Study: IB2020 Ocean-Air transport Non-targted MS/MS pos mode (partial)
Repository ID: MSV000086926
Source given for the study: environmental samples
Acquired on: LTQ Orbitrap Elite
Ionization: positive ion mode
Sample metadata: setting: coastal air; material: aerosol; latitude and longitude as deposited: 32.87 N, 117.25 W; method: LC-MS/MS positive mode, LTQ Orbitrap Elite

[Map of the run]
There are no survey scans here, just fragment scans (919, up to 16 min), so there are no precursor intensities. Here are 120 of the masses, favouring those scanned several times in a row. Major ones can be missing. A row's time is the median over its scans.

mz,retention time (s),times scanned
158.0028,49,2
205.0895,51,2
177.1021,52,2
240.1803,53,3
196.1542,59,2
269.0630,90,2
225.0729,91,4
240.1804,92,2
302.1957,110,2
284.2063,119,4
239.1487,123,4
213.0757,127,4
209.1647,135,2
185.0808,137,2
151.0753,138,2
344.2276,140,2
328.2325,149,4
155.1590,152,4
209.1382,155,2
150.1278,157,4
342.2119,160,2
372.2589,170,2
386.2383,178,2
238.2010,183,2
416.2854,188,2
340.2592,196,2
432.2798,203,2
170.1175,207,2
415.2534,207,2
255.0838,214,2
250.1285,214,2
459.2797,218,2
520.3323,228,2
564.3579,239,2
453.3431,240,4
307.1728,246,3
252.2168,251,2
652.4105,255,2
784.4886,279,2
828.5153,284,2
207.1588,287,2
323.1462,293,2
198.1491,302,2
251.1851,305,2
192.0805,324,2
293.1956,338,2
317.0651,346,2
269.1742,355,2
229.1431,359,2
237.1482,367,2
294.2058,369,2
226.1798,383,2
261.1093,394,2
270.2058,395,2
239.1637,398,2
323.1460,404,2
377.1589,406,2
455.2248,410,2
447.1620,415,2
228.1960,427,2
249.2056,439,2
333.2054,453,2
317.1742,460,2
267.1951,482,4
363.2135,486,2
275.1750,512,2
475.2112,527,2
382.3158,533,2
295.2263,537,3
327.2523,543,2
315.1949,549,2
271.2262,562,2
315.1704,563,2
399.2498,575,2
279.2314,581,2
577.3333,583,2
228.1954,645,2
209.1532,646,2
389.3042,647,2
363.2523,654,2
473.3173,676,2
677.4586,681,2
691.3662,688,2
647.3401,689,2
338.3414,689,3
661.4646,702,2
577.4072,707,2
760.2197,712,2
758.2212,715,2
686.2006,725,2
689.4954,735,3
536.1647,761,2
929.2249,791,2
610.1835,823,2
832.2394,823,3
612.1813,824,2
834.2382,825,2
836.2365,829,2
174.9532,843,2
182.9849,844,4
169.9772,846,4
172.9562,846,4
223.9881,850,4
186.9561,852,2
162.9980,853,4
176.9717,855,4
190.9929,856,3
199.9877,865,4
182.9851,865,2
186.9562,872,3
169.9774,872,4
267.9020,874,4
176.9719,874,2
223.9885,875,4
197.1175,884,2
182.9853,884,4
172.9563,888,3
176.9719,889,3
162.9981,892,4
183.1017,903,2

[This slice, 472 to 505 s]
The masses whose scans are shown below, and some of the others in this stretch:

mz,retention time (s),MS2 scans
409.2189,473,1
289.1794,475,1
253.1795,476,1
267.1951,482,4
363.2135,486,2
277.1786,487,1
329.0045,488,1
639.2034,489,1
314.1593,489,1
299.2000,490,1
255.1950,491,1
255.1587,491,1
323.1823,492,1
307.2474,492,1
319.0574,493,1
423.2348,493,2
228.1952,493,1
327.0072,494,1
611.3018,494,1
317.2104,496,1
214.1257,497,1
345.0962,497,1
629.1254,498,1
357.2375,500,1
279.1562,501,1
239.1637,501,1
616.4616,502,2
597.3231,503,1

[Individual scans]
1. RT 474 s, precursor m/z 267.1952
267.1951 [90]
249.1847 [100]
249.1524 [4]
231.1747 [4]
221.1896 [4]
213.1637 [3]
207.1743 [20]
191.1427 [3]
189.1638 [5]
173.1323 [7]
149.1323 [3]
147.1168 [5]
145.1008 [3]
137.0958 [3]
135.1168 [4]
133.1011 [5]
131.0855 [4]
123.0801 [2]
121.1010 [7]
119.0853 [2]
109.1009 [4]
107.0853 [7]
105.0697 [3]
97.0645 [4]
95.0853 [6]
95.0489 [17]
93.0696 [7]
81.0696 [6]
Level 3: related to FA 18:2;O, with -C2H6 (-30.0470 Da). 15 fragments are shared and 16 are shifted. So [M+H]+ of C16H26O3. The scaffold is a hypothesis.
Annotated peaks: 81.0696 = C6H9+; 93.0696 = C7H9+; 95.0853 = C7H11+; 97.0645 = C6H9O+; 105.0697 = C8H9+; 107.0853 = C8H11+; 109.1009 = C8H13+; 119.0853 = C9H11+; 121.1010 = C9H13+; 123.0801 = C8H11O+; 131.0855 = C10H11+; 133.1011 = C10H13+; 135.1168 = C10H15+; 137.0958 = C9H13O+; 145.1008 = C11H13+; 147.1168 = C11H15+; 149.1323 = C11H17+; 173.1323 = C13H17+; 213.1637 = C16H21+ (loss of 3 H2O); 221.1896 = C15H25O+ (loss of CH2O2); 231.1747 = C16H23O+ (loss of 2 H2O); 249.1847 = C16H25O2+ (loss of H2O); 267.1951 = C16H27O3+ precursor

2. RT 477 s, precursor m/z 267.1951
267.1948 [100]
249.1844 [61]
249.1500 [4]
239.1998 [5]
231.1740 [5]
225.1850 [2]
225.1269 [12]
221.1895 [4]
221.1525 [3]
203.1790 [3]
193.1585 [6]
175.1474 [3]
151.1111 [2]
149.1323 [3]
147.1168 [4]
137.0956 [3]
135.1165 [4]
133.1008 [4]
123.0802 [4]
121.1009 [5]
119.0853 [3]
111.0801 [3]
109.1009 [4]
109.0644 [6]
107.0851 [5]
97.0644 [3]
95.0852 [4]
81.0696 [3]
Likely formula C16H26O3 ([M+H]+, ion C16H27O3+).
Annotated peaks: 81.0696 = C6H9+; 95.0852 = C7H11+; 97.0644 = C6H9O+; 107.0851 = C8H11+; 109.0644 = C7H9O+; 109.1009 = C8H13+; 111.0801 = C7H11O+; 119.0853 = C9H11+; 121.1009 = C9H13+; 123.0802 = C8H11O+; 133.1008 = C10H13+; 135.1165 = C10H15+; 137.0956 = C9H13O+; 147.1168 = C11H15+; 149.1323 = C11H17+; 175.1474 = C13H19+ (loss of C3H8O3); 193.1585 = C13H21O+ (loss of C3H6O2); 203.1790 = C15H23+ (loss of CH2O2 + H2O); 221.1525 = C14H21O2+ (loss of C2H6O); 221.1895 = C15H25O+ (loss of CH2O2); 231.1740 = C16H23O+ (loss of 2 H2O); 239.1998 = C15H27O2+ (loss of CO); 249.1844 = C16H25O2+ (loss of H2O); 267.1948 = C16H27O3+ precursor
Ranked candidates for C16H26O3 [M+H]+: 9-(5-propylfuran-2-yl)nonanoic acid, CCCc1ccc(CCCCCCCCC(=O)O)o1: 8%; 3,4-Dimethyl-5-propyl-2-furanheptanoic acid, CCCc1oc(CCCCCCC(=O)O)c(C)c1C: 5%; not listed: 87%

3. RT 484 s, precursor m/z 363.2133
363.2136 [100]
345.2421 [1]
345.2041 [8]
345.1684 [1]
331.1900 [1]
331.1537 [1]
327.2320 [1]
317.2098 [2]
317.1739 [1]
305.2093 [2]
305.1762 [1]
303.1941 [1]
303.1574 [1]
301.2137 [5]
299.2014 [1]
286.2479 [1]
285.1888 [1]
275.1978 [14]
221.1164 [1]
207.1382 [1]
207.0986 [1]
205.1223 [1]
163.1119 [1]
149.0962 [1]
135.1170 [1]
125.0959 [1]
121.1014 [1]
Likely formula C19H32O5 ([M+Na]+, ion C19H32NaO5+).
Annotated peaks: 121.1014 = C9H13+; 135.1170 = C10H15+; 163.1119 = C11H15O+; 205.1223 = C13H17O2+; 207.0986 = C10H16NaO3+; 221.1164 = C13H17O3+; 275.1978 = C16H28NaO2+ (loss of C3H4O3); 301.2137 = C18H30NaO2+ (loss of CH2O3); 303.1941 = C19H27O3+; 363.2136 = C19H32NaO5+ precursor

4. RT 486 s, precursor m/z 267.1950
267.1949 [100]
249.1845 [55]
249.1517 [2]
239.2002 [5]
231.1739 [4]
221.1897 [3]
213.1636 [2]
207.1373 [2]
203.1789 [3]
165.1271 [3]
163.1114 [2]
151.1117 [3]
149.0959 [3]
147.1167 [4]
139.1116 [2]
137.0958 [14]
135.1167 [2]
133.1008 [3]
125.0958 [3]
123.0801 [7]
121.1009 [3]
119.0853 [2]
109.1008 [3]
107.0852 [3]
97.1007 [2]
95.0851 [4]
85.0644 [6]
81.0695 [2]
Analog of FA 18:2;O; mass difference -30.0470, -C2H6. 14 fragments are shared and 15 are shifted. Formula C16H26O3, [M+H]+. The formula is firmer than the structure.
Annotated peaks: 81.0695 = C6H9+; 95.0851 = C7H11+; 97.1007 = C7H13+; 107.0852 = C8H11+; 109.1008 = C8H13+; 119.0853 = C9H11+; 121.1009 = C9H13+; 123.0801 = C8H11O+; 133.1008 = C10H13+; 135.1167 = C10H15+; 137.0958 = C9H13O+; 139.1116 = C9H15O+; 147.1167 = C11H15+; 149.0959 = C10H13O+; 151.1117 = C10H15O+; 163.1114 = C11H15O+; 165.1271 = C11H17O+; 203.1789 = C15H23+ (loss of CH2O2 + H2O); 213.1636 = C16H21+ (loss of 3 H2O); 221.1897 = C15H25O+ (loss of CH2O2); 231.1739 = C16H23O+ (loss of 2 H2O); 249.1845 = C16H25O2+ (loss of H2O); 267.1949 = C16H27O3+ precursor

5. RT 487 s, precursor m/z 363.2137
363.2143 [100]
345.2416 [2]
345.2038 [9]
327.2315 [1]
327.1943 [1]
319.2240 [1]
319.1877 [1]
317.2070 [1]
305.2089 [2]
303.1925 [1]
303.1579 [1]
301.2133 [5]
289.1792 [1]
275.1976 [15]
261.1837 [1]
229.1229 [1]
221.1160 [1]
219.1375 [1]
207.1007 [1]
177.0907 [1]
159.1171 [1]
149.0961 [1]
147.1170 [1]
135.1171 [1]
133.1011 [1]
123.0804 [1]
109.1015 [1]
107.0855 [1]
Likely formula C19H32O5 ([M+Na]+, ion C19H32NaO5+).
Annotated peaks: 107.0855 = C8H11+; 109.1015 = C8H13+; 123.0804 = C8H11O+; 133.1011 = C10H13+; 135.1171 = C10H15+; 147.1170 = C11H15+; 149.0961 = C10H13O+; 159.1171 = C12H15+; 177.0907 = C11H13O2+; 207.1007 = C12H15O3+; 219.1375 = C14H19O2+; 221.1160 = C13H17O3+; 261.1837 = C17H25O2+; 275.1976 = C16H28NaO2+ (loss of C3H4O3); 289.1792 = C18H25O3+; 301.2133 = C18H30NaO2+ (loss of CH2O3); 303.1925 = C17H28NaO3+ (loss of C2H4O2); 305.2089 = C17H30NaO3+ (loss of C2H2O2); 317.2070 = C18H30NaO3+ (loss of CH2O2); 319.1877 = C17H28NaO4+ (loss of C2H4O); 319.2240 = C18H32NaO3+ (loss of CO2); 345.2038 = C19H30NaO4+ (loss of H2O); 363.2143 = C19H32NaO5+ precursor

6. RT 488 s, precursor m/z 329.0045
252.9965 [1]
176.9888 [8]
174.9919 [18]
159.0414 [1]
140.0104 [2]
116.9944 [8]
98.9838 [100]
Ion formula probably C9H19Cl3O4P+. The selected precursor is its M+2 isotope peak.

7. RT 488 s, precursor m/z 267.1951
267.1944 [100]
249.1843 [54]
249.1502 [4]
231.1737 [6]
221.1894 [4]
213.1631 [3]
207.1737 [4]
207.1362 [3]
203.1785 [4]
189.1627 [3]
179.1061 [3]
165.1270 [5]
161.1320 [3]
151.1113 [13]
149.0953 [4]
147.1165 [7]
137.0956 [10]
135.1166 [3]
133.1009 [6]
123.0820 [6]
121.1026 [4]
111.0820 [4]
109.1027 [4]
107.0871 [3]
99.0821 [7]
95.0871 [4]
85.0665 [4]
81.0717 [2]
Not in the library, but it fragments like FA 18:2;O offset by -30.0470 = -C2H6. 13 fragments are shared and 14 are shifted. That gives C16H26O3 ([M+H]+). The link is tentative.
Annotated peaks: 133.1009 = C10H13+; 135.1166 = C10H15+; 137.0956 = C9H13O+; 147.1165 = C11H15+; 149.0953 = C10H13O+; 151.1113 = C10H15O+; 161.1320 = C12H17+; 165.1270 = C11H17O+; 179.1061 = C11H15O2+ (loss of C5H12O); 203.1785 = C15H23+ (loss of CH2O2 + H2O); 213.1631 = C16H21+ (loss of 3 H2O); 221.1894 = C15H25O+ (loss of CH2O2); 231.1737 = C16H23O+ (loss of 2 H2O); 249.1843 = C16H25O2+ (loss of H2O); 267.1944 = C16H27O3+ precursor

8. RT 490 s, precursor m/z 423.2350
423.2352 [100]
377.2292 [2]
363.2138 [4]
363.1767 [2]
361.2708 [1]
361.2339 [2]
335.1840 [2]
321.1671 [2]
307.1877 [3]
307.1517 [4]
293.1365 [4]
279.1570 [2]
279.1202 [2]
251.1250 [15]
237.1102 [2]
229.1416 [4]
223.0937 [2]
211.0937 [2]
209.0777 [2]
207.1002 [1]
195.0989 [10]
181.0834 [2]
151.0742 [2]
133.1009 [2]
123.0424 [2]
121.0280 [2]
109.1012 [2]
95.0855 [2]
Likely formula C21H36O7 ([M+Na]+, ion C21H36NaO7+).
Annotated peaks: 95.0855 = C7H11+; 109.1012 = C8H13+; 121.0280 = C7H5O2+; 123.0424 = C5H8NaO2+; 133.1009 = C10H13+; 151.0742 = C9H11O2+; 181.0834 = C8H14NaO3+; 195.0989 = C9H16NaO3+; 207.1002 = C12H15O3+; 209.0777 = C9H14NaO4+; 211.0937 = C9H16NaO4+; 223.0937 = C10H16NaO4+; 237.1102 = C11H18NaO4+; 251.1250 = C12H20NaO4+; 279.1202 = C13H20NaO5+; 279.1570 = C14H24NaO4+; 307.1517 = C15H24NaO5+; 307.1877 = C16H28NaO4+; 321.1671 = C16H26NaO5+; 335.1840 = C19H27O5+; 361.2339 = C20H34NaO4+ (loss of CH2O3); 363.1767 = C18H28NaO6+ (loss of C3H8O); 363.2138 = C19H32NaO5+ (loss of C2H4O2); 377.2292 = C20H34NaO5+ (loss of CH2O2); 423.2352 = C21H36NaO7+ precursor

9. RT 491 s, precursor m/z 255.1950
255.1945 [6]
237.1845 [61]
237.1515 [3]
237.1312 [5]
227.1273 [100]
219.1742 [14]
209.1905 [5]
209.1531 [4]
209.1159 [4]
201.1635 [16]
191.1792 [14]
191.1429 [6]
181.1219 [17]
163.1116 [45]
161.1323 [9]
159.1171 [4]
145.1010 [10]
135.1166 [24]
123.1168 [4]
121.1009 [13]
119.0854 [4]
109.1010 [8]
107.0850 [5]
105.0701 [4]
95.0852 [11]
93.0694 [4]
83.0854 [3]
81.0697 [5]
Ion formula C15H27O3+; adduct and structure open.
Annotated peaks: 81.0697 = C6H9+; 93.0694 = C7H9+; 95.0852 = C7H11+; 107.0850 = C8H11+; 109.1010 = C8H13+; 121.1009 = C9H13+; 123.1168 = C9H15+; 135.1166 = C10H15+; 161.1323 = C12H17+; 181.1219 = C11H17O2+ (loss of C4H10O); 191.1429 = C13H19O+; 191.1792 = C14H23+ (loss of CH2O2 + H2O); 201.1635 = C15H21+ (loss of 3 H2O); 209.1905 = C14H25O+ (loss of CH2O2); 219.1742 = C15H23O+ (loss of 2 H2O); 237.1845 = C15H25O2+ (loss of H2O); 255.1945 = C15H27O3+ precursor

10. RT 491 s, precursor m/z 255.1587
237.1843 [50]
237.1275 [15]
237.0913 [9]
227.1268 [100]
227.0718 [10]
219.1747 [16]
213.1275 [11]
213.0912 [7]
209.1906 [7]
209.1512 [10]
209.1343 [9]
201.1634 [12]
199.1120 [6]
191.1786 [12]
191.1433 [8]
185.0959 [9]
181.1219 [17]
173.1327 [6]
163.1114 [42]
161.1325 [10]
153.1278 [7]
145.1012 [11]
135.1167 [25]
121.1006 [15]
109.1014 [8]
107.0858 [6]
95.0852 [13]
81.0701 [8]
Likely formula C14H22O4 ([M+H]+, ion C14H23O4+).
Annotated peaks: 81.0701 = C6H9+; 95.0852 = C7H11+; 107.0858 = C8H11+; 109.1014 = C8H13+; 121.1006 = C9H13+; 135.1167 = C10H15+; 145.1012 = C11H13+; 153.1278 = C10H17O+; 161.1325 = C12H17+ (loss of C2H6O4); 163.1114 = C11H15O+ (loss of C3H8O3); 173.1327 = C13H17+; 181.1219 = C11H17O2+ (loss of C3H6O2); 185.0959 = C13H13O+; 191.1433 = C13H19O+ (loss of CH2O2 + H2O); 227.1268 = C12H19O4+ (loss of C2H4)

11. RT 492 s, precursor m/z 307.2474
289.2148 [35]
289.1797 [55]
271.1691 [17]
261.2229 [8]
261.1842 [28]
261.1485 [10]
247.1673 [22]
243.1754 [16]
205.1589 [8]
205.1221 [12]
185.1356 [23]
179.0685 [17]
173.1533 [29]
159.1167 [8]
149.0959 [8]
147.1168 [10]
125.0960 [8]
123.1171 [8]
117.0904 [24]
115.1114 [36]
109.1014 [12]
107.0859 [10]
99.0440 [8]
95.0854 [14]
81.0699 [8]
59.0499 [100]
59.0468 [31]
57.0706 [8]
Ion formula probably C16H35O5+. A better scan would help confirm this.

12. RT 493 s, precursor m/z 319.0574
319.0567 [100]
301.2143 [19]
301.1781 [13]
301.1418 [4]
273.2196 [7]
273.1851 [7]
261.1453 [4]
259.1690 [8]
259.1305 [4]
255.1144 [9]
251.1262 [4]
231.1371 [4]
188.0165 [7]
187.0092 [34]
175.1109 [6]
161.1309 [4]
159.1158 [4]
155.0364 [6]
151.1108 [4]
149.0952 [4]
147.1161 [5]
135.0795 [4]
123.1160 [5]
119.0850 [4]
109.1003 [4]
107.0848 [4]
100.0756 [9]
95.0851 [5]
Ion formula probably C10H20N2NaO2S3+. A better scan would help confirm this.

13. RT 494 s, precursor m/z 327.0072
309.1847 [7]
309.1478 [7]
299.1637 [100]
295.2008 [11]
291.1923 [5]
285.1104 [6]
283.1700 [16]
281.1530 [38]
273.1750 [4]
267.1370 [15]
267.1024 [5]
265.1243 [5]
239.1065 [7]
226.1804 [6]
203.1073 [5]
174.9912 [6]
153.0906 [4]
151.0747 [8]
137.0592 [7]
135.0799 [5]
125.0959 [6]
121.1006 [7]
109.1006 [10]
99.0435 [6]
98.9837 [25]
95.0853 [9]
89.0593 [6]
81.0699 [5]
Ion formula C9H19Cl3O4P+; adduct and structure open. A better scan would help confirm this.

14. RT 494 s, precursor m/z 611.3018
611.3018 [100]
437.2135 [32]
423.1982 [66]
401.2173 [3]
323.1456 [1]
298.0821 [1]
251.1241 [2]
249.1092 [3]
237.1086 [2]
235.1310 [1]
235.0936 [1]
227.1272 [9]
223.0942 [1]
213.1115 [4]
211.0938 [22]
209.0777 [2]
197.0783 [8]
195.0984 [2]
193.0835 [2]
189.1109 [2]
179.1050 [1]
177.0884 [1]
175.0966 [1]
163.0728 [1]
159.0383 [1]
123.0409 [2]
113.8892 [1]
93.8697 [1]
Ion formula probably C29H48NaO12+.
Annotated peaks: 197.0783 = C8H14NaO4+; 211.0938 = C9H16NaO4+; 213.1115 = C11H17O4+; 227.1272 = C12H19O4+; 249.1092 = C12H18NaO4+; 423.1982 = C20H32NaO8+; 437.2135 = C21H34NaO8+; 611.3018 = C29H48NaO12+ precursor

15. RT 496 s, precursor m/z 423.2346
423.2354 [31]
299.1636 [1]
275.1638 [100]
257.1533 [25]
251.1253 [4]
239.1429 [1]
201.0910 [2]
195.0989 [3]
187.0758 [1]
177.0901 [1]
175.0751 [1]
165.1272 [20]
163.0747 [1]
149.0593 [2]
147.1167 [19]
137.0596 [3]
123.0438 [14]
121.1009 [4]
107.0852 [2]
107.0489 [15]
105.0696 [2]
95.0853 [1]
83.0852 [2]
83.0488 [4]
Ion formula C21H36NaO7+; adduct and structure open. A better scan would help confirm this.

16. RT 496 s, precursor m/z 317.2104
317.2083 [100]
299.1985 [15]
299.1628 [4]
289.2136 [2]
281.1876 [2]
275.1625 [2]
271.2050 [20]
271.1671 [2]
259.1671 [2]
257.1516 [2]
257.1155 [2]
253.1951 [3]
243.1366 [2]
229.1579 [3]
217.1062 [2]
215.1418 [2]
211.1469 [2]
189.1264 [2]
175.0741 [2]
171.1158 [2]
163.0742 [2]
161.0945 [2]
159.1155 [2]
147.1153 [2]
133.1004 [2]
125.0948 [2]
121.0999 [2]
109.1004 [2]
Precursor loses CH2O2 to 271.2050, CH2O2 + H2O to 253.1951.

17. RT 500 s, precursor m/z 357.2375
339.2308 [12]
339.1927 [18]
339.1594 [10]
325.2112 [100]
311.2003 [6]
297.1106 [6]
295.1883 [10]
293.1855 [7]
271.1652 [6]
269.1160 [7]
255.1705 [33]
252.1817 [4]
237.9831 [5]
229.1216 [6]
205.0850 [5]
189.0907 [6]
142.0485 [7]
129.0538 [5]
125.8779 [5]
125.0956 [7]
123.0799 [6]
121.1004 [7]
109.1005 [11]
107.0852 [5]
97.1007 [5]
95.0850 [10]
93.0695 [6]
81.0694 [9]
Ion formula C18H33N2O5+; adduct and structure open. A better scan would help confirm this.
Annotated peaks: 81.0694 = C6H9+; 93.0695 = C7H9+; 95.0850 = C7H11+; 97.1007 = C7H13+; 107.0852 = C8H11+; 109.1005 = C8H13+; 121.1004 = C9H13+; 123.0799 = C8H11O+; 125.0956 = C8H13O+; 129.0538 = C6H9O3+; 189.0907 = C12H13O2+; 229.1216 = C15H17O2+; 255.1705 = C13H23N2O3+; 271.1652 = C13H23N2O4+ (loss of C5H10O); 293.1855 = C16H25N2O3+; 325.2112 = C17H29N2O4+ (loss of CH4O)

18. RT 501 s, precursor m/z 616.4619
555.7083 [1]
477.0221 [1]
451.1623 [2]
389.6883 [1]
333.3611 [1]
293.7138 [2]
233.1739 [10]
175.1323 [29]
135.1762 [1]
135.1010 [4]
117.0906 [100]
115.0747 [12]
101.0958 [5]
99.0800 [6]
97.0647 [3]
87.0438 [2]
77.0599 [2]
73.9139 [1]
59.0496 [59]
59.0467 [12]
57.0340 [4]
Tentatively PPG (10), CC(O)COC(C)COC(C)COC(C)COC(C)COC(C)COC(C)COC(C)COC(C)COC(C)CO (C30H62O11, [M+NH4]+). Likely class: Organooxygen compounds.
Annotated peaks: 57.0340 = C3H5O+; 59.0496 = C3H7O+; 99.0800 = C6H11O+; 101.0958 = C6H13O+; 115.0747 = C6H11O2+; 117.0906 = C6H13O2+; 175.1323 = C9H19O3+; 233.1739 = C12H25O4+
Ranked candidates for C30H62O11 [M+NH4]+: PPG (10), CC(O)COC(C)COC(C)COC(C)COC(C)COC(C)COC(C)COC(C)COC(C)COC(C)CO: 65%; CC(O)COC(C)COC(C)COC(C)COC(C)COCC(C)OCC(C)OCC(C)OCC(C)OCC(C)O: 7%; not listed: 28%

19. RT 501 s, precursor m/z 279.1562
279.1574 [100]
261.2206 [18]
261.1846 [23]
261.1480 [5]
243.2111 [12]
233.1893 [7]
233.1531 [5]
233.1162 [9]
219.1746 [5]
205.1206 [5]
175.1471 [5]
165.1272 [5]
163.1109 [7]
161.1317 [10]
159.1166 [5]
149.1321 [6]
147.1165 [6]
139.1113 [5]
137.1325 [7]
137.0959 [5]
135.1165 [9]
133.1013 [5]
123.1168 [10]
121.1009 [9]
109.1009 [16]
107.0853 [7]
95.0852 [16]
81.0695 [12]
Ion formula probably C14H24NaO4+. This ion alone may not settle the call.
Annotated peaks: 81.0695 = C6H9+; 95.0852 = C7H11+; 107.0853 = C8H11+; 109.1009 = C8H13+; 121.1009 = C9H13+; 123.1168 = C9H15+; 133.1013 = C10H13+; 135.1165 = C10H15+; 137.0959 = C9H13O+; 137.1325 = C10H17+; 139.1113 = C9H15O+; 147.1165 = C11H15+; 149.1321 = C11H17+; 159.1166 = C12H15+; 161.1317 = C12H17+; 163.1109 = C11H15O+; 165.1272 = C11H17O+; 175.1471 = C13H19+; 279.1574 = C14H24NaO4+ precursor

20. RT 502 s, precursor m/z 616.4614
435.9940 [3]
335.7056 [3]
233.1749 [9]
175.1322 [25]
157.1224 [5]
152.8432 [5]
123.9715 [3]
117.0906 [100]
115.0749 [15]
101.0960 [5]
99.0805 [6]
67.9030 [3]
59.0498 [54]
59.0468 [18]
Tentatively PPG (10), CC(O)COC(C)COC(C)COC(C)COC(C)COC(C)COC(C)COC(C)COC(C)COC(C)CO (C30H62O11, [M+NH4]+).
Annotated peaks: 59.0498 = C3H7O+; 99.0805 = C6H11O+; 101.0960 = C6H13O+; 115.0749 = C6H11O2+; 117.0906 = C6H13O2+; 157.1224 = C9H17O2+; 175.1322 = C9H19O3+; 233.1749 = C12H25O4+
Ranked candidates for C30H62O11 [M+NH4]+: PPG (10), CC(O)COC(C)COC(C)COC(C)COC(C)COC(C)COC(C)COC(C)COC(C)COC(C)CO: 65%; CC(O)COC(C)COC(C)COC(C)COC(C)COCC(C)OCC(C)OCC(C)OCC(C)OCC(C)O: 7%; not listed: 28%

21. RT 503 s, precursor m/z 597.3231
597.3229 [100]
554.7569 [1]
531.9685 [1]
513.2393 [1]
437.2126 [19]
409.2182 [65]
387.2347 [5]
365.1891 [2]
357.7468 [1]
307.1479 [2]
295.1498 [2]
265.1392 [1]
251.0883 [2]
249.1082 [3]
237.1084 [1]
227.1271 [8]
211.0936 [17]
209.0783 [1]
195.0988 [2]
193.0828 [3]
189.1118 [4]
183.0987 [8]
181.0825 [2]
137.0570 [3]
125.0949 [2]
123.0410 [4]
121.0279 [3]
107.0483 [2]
Ion formula probably C29H50NaO11+.
Annotated peaks: 121.0279 = C7H5O2+; 123.0410 = C5H8NaO2+; 137.0570 = C6H10NaO2+; 183.0987 = C8H16NaO3+; 189.1118 = C9H17O4+; 193.0828 = C9H14NaO3+; 211.0936 = C9H16NaO4+; 227.1271 = C12H19O4+; 387.2347 = C18H36NaO7+; 409.2182 = C20H34NaO7+; 437.2126 = C21H34NaO8+; 597.3229 = C29H50NaO11+ precursor

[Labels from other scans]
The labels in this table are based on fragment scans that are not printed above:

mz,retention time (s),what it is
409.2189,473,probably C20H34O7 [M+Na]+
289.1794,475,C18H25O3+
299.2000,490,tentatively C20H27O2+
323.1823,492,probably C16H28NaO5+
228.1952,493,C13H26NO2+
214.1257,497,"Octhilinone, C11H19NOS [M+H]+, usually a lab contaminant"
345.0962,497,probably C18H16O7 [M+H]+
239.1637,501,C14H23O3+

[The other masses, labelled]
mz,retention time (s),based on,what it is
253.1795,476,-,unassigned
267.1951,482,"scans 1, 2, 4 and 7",probably C16H26O3 [M+H]+
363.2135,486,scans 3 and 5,probably C19H32O5 [M+Na]+
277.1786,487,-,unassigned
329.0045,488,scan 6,perhaps an isotope peak of C9H19Cl3O4P+
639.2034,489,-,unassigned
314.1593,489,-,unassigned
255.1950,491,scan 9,C15H27O3+
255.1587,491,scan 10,probably C14H22O4 [M+H]+
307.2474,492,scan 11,tentatively C16H35O5+
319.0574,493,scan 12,tentatively C10H20N2NaO2S3+
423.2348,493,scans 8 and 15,probably C21H36O7 [M+Na]+
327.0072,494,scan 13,probably C9H19Cl3O4P+
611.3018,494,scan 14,tentatively C29H48NaO12+
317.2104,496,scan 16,unassigned
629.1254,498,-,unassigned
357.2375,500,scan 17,probably C18H33N2O5+
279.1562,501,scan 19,tentatively C14H24NaO4+
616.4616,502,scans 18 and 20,"tentatively PPG (10), C30H62O11 [M+NH4]+, usually a lab contaminant"
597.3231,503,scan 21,tentatively C29H50NaO11+